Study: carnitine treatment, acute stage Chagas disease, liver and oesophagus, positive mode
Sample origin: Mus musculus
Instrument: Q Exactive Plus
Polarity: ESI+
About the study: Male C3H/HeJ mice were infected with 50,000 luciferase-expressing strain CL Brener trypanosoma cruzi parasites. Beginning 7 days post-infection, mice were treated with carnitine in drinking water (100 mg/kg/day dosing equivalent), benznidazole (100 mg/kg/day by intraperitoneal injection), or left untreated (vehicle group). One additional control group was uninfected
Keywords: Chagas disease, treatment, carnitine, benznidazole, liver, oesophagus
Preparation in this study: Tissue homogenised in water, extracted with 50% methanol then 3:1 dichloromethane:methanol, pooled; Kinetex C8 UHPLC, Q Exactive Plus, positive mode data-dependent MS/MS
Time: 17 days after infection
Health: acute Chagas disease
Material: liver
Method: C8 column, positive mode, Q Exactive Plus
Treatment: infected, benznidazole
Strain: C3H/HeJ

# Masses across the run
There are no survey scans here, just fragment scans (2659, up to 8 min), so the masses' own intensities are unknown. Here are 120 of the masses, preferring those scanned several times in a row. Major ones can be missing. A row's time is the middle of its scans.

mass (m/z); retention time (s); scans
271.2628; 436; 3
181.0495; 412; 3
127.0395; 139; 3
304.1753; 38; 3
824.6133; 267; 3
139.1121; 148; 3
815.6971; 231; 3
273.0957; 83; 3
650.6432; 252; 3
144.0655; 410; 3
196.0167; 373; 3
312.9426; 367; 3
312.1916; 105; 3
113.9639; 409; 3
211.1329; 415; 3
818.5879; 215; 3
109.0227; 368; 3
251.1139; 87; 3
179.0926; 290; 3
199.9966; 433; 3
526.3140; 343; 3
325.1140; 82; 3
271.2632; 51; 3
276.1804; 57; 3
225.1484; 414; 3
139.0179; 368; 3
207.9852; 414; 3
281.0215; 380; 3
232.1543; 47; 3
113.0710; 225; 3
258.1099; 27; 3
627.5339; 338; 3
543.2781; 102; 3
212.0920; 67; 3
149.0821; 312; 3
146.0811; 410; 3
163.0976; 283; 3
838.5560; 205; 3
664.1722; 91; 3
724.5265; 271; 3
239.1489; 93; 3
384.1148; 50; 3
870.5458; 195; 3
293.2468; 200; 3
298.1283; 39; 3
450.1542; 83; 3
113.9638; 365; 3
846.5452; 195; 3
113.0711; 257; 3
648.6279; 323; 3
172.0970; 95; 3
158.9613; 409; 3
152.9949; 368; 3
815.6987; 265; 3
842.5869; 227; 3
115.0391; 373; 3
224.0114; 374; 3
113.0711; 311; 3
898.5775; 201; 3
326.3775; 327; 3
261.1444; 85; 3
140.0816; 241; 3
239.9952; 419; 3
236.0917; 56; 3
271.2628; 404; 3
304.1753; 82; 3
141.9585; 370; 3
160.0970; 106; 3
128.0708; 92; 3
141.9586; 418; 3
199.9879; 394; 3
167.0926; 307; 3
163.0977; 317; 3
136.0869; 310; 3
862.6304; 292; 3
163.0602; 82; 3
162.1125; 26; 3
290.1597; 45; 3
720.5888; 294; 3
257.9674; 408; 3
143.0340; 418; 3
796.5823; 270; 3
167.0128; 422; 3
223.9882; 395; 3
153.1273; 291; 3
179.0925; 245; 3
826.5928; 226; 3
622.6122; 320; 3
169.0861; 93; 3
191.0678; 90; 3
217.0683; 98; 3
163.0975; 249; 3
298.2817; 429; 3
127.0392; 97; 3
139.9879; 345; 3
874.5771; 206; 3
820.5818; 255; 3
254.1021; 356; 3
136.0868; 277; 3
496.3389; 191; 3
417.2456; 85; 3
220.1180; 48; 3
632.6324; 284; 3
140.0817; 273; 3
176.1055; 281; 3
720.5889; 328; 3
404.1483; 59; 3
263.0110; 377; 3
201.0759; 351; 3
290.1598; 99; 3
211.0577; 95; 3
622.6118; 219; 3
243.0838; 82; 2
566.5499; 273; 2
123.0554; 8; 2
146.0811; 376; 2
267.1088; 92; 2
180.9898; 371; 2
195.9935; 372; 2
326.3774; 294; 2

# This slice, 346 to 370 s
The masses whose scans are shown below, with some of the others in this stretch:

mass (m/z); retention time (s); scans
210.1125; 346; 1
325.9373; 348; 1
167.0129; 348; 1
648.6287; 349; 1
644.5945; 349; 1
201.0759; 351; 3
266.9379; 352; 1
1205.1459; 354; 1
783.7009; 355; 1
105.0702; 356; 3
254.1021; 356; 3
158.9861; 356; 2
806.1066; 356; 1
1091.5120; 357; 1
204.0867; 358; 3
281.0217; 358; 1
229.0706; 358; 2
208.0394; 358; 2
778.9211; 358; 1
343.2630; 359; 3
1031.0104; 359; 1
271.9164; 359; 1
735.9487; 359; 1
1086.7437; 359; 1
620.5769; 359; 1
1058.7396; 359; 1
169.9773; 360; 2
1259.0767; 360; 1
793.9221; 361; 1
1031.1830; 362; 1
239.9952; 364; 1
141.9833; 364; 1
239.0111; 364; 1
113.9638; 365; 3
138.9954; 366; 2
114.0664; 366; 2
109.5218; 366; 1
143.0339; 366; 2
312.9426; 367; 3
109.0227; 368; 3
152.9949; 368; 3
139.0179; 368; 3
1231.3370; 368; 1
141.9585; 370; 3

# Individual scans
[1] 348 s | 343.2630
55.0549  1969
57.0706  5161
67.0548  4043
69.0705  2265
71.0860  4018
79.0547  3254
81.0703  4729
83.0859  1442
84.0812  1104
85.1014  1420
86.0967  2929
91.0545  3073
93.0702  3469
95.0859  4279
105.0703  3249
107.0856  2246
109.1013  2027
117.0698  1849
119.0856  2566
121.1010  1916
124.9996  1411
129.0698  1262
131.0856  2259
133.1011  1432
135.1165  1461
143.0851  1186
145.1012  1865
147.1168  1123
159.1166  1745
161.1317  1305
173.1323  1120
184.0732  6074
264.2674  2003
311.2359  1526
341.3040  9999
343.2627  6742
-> By mass alone: 95.0859 C7H11+, 81.0703 C6H9+, 71.0860 C5H11+, 67.0548 C5H7+, 57.0706 C4H9+.

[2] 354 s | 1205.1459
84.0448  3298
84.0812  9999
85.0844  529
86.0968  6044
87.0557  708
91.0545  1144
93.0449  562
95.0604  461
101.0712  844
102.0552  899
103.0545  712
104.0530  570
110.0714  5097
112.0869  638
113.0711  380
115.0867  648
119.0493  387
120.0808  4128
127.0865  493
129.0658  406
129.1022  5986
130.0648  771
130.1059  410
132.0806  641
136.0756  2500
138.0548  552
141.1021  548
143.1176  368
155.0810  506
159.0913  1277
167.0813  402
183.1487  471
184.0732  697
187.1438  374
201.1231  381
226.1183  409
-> By mass alone: 120.0808 C8H10N+, 110.0714 C5H8N3+, 86.0968 C5H12N+, 84.0812 C5H10N+, 84.0448 C4H6NO+. Possible markers: 120.0808 (phenylalanine immonium), 110.0714 (histidine immonium), 84.0812 (lysine or pipecolate immonium).

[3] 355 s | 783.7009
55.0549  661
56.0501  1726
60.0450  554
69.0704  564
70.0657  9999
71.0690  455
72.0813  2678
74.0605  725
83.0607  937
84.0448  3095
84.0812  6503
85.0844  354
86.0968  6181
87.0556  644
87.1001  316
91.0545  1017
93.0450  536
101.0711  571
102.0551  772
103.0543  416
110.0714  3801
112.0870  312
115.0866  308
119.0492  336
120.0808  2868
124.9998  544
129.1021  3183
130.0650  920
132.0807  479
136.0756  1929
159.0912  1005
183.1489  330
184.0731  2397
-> By mass alone: 110.0714 C5H8N3+, 86.0968 C5H12N+, 84.0812 C5H10N+, 84.0448 C4H6NO+, 70.0657 C4H8N+. Possible markers: 110.0714 (histidine immonium), 84.0812 (lysine or pipecolate immonium), 84.0448 (glutamate or glutamine fragment).

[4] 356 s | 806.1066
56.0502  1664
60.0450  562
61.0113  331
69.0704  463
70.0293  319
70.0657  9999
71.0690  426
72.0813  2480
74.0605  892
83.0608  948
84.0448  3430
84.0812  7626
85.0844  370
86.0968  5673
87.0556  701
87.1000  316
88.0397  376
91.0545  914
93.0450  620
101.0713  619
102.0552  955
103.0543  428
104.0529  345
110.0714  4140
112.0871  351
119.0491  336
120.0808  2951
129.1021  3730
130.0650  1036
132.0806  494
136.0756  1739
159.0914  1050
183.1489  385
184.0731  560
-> By mass alone: 110.0714 C5H8N3+, 86.0968 C5H12N+, 84.0812 C5H10N+, 84.0448 C4H6NO+, 70.0657 C4H8N+. Possible markers: 110.0714 (histidine immonium), 84.0812 (lysine or pipecolate immonium), 84.0448 (glutamate or glutamine fragment).

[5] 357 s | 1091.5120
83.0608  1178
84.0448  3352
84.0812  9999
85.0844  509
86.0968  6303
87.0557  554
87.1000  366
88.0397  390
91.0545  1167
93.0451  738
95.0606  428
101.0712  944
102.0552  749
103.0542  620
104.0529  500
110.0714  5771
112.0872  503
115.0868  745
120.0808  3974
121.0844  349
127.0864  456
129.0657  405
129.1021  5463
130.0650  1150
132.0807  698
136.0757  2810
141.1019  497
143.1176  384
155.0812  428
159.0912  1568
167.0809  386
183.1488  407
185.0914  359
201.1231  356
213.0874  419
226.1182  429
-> By mass alone: 120.0808 C8H10N+, 110.0714 C5H8N3+, 86.0968 C5H12N+, 84.0812 C5H10N+, 84.0448 C4H6NO+. Possible markers: 120.0808 (phenylalanine immonium), 110.0714 (histidine immonium), 86.0968 (leucine or isoleucine immonium).

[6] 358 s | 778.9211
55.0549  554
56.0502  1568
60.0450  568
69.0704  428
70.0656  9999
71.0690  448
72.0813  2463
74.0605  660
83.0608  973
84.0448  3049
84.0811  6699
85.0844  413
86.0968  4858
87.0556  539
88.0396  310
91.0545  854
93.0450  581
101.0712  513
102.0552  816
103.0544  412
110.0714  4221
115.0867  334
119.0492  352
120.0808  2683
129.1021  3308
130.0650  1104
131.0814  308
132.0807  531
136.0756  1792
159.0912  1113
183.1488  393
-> By mass alone: 110.0714 C5H8N3+, 86.0968 C5H12N+, 84.0811 C5H10N+, 84.0448 C4H6NO+, 70.0656 C4H8N+. Possible markers: 110.0714 (histidine immonium), 86.0968 (leucine or isoleucine immonium), 84.0811 (lysine or pipecolate immonium).

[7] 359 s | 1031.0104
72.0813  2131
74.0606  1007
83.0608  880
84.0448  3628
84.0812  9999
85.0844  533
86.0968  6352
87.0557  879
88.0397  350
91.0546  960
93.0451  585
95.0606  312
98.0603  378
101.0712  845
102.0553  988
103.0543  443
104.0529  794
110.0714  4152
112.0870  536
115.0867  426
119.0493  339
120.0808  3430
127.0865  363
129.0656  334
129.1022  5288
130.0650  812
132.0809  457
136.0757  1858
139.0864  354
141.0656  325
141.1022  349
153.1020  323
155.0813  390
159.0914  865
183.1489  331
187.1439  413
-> By mass alone: 120.0808 C8H10N+, 110.0714 C5H8N3+, 86.0968 C5H12N+, 84.0812 C5H10N+, 84.0448 C4H6NO+. Possible markers: 120.0808 (phenylalanine immonium), 110.0714 (histidine immonium), 86.0968 (leucine or isoleucine immonium).

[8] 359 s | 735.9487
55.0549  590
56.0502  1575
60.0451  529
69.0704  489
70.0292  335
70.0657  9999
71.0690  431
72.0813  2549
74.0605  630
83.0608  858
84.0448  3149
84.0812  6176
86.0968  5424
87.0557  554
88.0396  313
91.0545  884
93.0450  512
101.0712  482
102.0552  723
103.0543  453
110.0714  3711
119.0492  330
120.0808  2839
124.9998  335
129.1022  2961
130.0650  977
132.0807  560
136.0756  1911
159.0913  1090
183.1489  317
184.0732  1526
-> By mass alone: 110.0714 C5H8N3+, 86.0968 C5H12N+, 84.0812 C5H10N+, 84.0448 C4H6NO+, 70.0657 C4H8N+. Possible markers: 110.0714 (histidine immonium), 84.0812 (lysine or pipecolate immonium), 84.0448 (glutamate or glutamine fragment).

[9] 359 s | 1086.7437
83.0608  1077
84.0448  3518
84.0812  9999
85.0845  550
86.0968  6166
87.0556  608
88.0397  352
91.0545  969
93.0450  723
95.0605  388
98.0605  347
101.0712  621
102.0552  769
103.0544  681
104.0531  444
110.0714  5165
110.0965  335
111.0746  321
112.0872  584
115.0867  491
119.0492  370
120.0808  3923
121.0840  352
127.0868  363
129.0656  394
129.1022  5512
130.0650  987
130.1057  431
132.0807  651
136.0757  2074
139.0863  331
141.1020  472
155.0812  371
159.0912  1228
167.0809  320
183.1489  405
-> By mass alone: 120.0808 C8H10N+, 110.0714 C5H8N3+, 86.0968 C5H12N+, 84.0812 C5H10N+, 84.0448 C4H6NO+. Possible markers: 120.0808 (phenylalanine immonium), 110.0714 (histidine immonium), 86.0968 (leucine or isoleucine immonium).

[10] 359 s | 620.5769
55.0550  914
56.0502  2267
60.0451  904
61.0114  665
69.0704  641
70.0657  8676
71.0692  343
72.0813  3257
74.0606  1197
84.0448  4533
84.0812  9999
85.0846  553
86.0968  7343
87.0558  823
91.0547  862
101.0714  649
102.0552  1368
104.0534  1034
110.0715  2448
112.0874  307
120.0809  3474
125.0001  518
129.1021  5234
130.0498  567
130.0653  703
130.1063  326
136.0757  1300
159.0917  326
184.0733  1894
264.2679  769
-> By mass alone: 120.0809 C8H10N+, 86.0968 C5H12N+, 84.0812 C5H10N+, 84.0448 C4H6NO+, 70.0657 C4H8N+. Possible markers: 120.0809 (phenylalanine immonium), 84.0812 (lysine or pipecolate immonium), 84.0448 (glutamate or glutamine fragment). Ranked ion formulas (unconfirmed): C43H74NO+, score 0.59.

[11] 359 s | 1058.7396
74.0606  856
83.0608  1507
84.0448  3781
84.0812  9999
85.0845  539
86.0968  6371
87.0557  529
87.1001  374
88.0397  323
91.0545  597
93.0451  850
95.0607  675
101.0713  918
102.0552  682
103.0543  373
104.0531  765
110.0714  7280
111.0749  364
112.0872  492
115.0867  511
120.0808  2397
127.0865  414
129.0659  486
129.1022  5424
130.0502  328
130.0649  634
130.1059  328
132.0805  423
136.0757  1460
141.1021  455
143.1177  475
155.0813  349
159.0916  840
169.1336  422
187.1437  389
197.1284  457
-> By mass alone: 120.0808 C8H10N+, 110.0714 C5H8N3+, 86.0968 C5H12N+, 84.0812 C5H10N+, 84.0448 C4H6NO+. Possible markers: 120.0808 (phenylalanine immonium), 110.0714 (histidine immonium), 86.0968 (leucine or isoleucine immonium).

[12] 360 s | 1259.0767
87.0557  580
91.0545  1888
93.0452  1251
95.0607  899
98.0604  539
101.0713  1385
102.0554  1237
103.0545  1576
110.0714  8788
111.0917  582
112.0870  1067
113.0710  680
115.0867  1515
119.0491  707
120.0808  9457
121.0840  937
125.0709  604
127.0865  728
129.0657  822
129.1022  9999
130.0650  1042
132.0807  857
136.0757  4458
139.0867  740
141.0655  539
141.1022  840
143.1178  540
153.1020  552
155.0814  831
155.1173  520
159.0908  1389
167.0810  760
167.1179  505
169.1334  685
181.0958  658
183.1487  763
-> By mass alone: 120.0808 C8H10N+, 115.0867 C5H11N2O+, 110.0714 C5H8N3+, 103.0545 C8H7+, 91.0545 C7H7+. Possible markers: 120.0808 (phenylalanine immonium), 110.0714 (histidine immonium), 91.0545 (benzyl or tropylium).

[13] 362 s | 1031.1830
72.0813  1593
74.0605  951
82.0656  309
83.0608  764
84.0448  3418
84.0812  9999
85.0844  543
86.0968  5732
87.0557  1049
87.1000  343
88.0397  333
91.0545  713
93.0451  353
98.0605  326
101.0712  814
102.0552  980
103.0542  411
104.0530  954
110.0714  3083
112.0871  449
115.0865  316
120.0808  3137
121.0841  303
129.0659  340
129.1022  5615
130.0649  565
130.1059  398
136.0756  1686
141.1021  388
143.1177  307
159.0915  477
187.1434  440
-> By mass alone: 120.0808 C8H10N+, 110.0714 C5H8N3+, 86.0968 C5H12N+, 84.0812 C5H10N+, 84.0448 C4H6NO+. Possible markers: 120.0808 (phenylalanine immonium), 110.0714 (histidine immonium), 86.0968 (leucine or isoleucine immonium).

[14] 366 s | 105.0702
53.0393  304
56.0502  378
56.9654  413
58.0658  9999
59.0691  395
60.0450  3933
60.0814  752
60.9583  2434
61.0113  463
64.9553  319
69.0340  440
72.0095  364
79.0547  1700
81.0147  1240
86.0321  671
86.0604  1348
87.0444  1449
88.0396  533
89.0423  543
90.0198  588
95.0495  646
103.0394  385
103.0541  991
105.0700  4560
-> Ion formula C8H9+; adduct and structure open. May be an in-source fragment. Some main peaks are unassigned, so the spectrum may be mixed.

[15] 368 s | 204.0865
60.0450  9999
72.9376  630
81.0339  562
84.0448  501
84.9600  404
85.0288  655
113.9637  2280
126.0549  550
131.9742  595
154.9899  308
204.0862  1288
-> Ion formula C8H14NO5+; adduct and structure open. A better scan would help confirm this.
Structure candidates, most likely first: N-Acetyl-glucopyranosylamine, CC(=O)NC1OC(CO)C(O)C(O)C1O as [M+H-H2O]+ (0.07); CC1=NC2C(O1)OC(CO)C(O)C2O as [M+H]+ (0.03); CC(=O)NC1C2OCC(O2)C(O)C1O as [M+H]+ (0.03); something else (0.87)

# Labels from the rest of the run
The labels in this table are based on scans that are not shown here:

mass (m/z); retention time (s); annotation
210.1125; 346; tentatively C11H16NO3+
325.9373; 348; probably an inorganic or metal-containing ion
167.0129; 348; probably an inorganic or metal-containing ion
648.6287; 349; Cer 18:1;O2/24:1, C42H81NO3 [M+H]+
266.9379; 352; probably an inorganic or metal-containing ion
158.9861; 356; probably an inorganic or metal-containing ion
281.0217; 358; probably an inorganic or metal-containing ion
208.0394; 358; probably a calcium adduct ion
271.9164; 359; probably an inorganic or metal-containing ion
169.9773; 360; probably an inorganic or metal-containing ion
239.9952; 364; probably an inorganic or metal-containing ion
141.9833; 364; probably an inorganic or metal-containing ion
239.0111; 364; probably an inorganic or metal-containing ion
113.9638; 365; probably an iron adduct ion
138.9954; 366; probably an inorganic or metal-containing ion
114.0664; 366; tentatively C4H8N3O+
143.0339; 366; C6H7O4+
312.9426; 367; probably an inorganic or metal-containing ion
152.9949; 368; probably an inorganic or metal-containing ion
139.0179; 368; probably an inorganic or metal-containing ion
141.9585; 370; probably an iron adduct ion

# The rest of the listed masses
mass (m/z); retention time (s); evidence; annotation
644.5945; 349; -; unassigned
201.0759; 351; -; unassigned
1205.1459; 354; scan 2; unassigned
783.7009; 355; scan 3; unassigned
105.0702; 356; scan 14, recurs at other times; probably C8H9+ (the spectrum may be mixed) (perhaps background, or a peak's tail)
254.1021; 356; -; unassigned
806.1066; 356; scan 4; unassigned
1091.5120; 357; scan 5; unassigned
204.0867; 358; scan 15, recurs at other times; probably C8H14NO5+ (perhaps background, or a peak's tail)
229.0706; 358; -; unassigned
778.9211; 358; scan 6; unassigned
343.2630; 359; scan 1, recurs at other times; unassigned (perhaps background, or a peak's tail)
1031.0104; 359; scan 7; unassigned
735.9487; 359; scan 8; unassigned
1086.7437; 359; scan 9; unassigned
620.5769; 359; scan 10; unassigned
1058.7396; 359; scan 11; unassigned
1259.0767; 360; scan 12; unassigned
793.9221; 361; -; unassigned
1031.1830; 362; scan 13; unassigned
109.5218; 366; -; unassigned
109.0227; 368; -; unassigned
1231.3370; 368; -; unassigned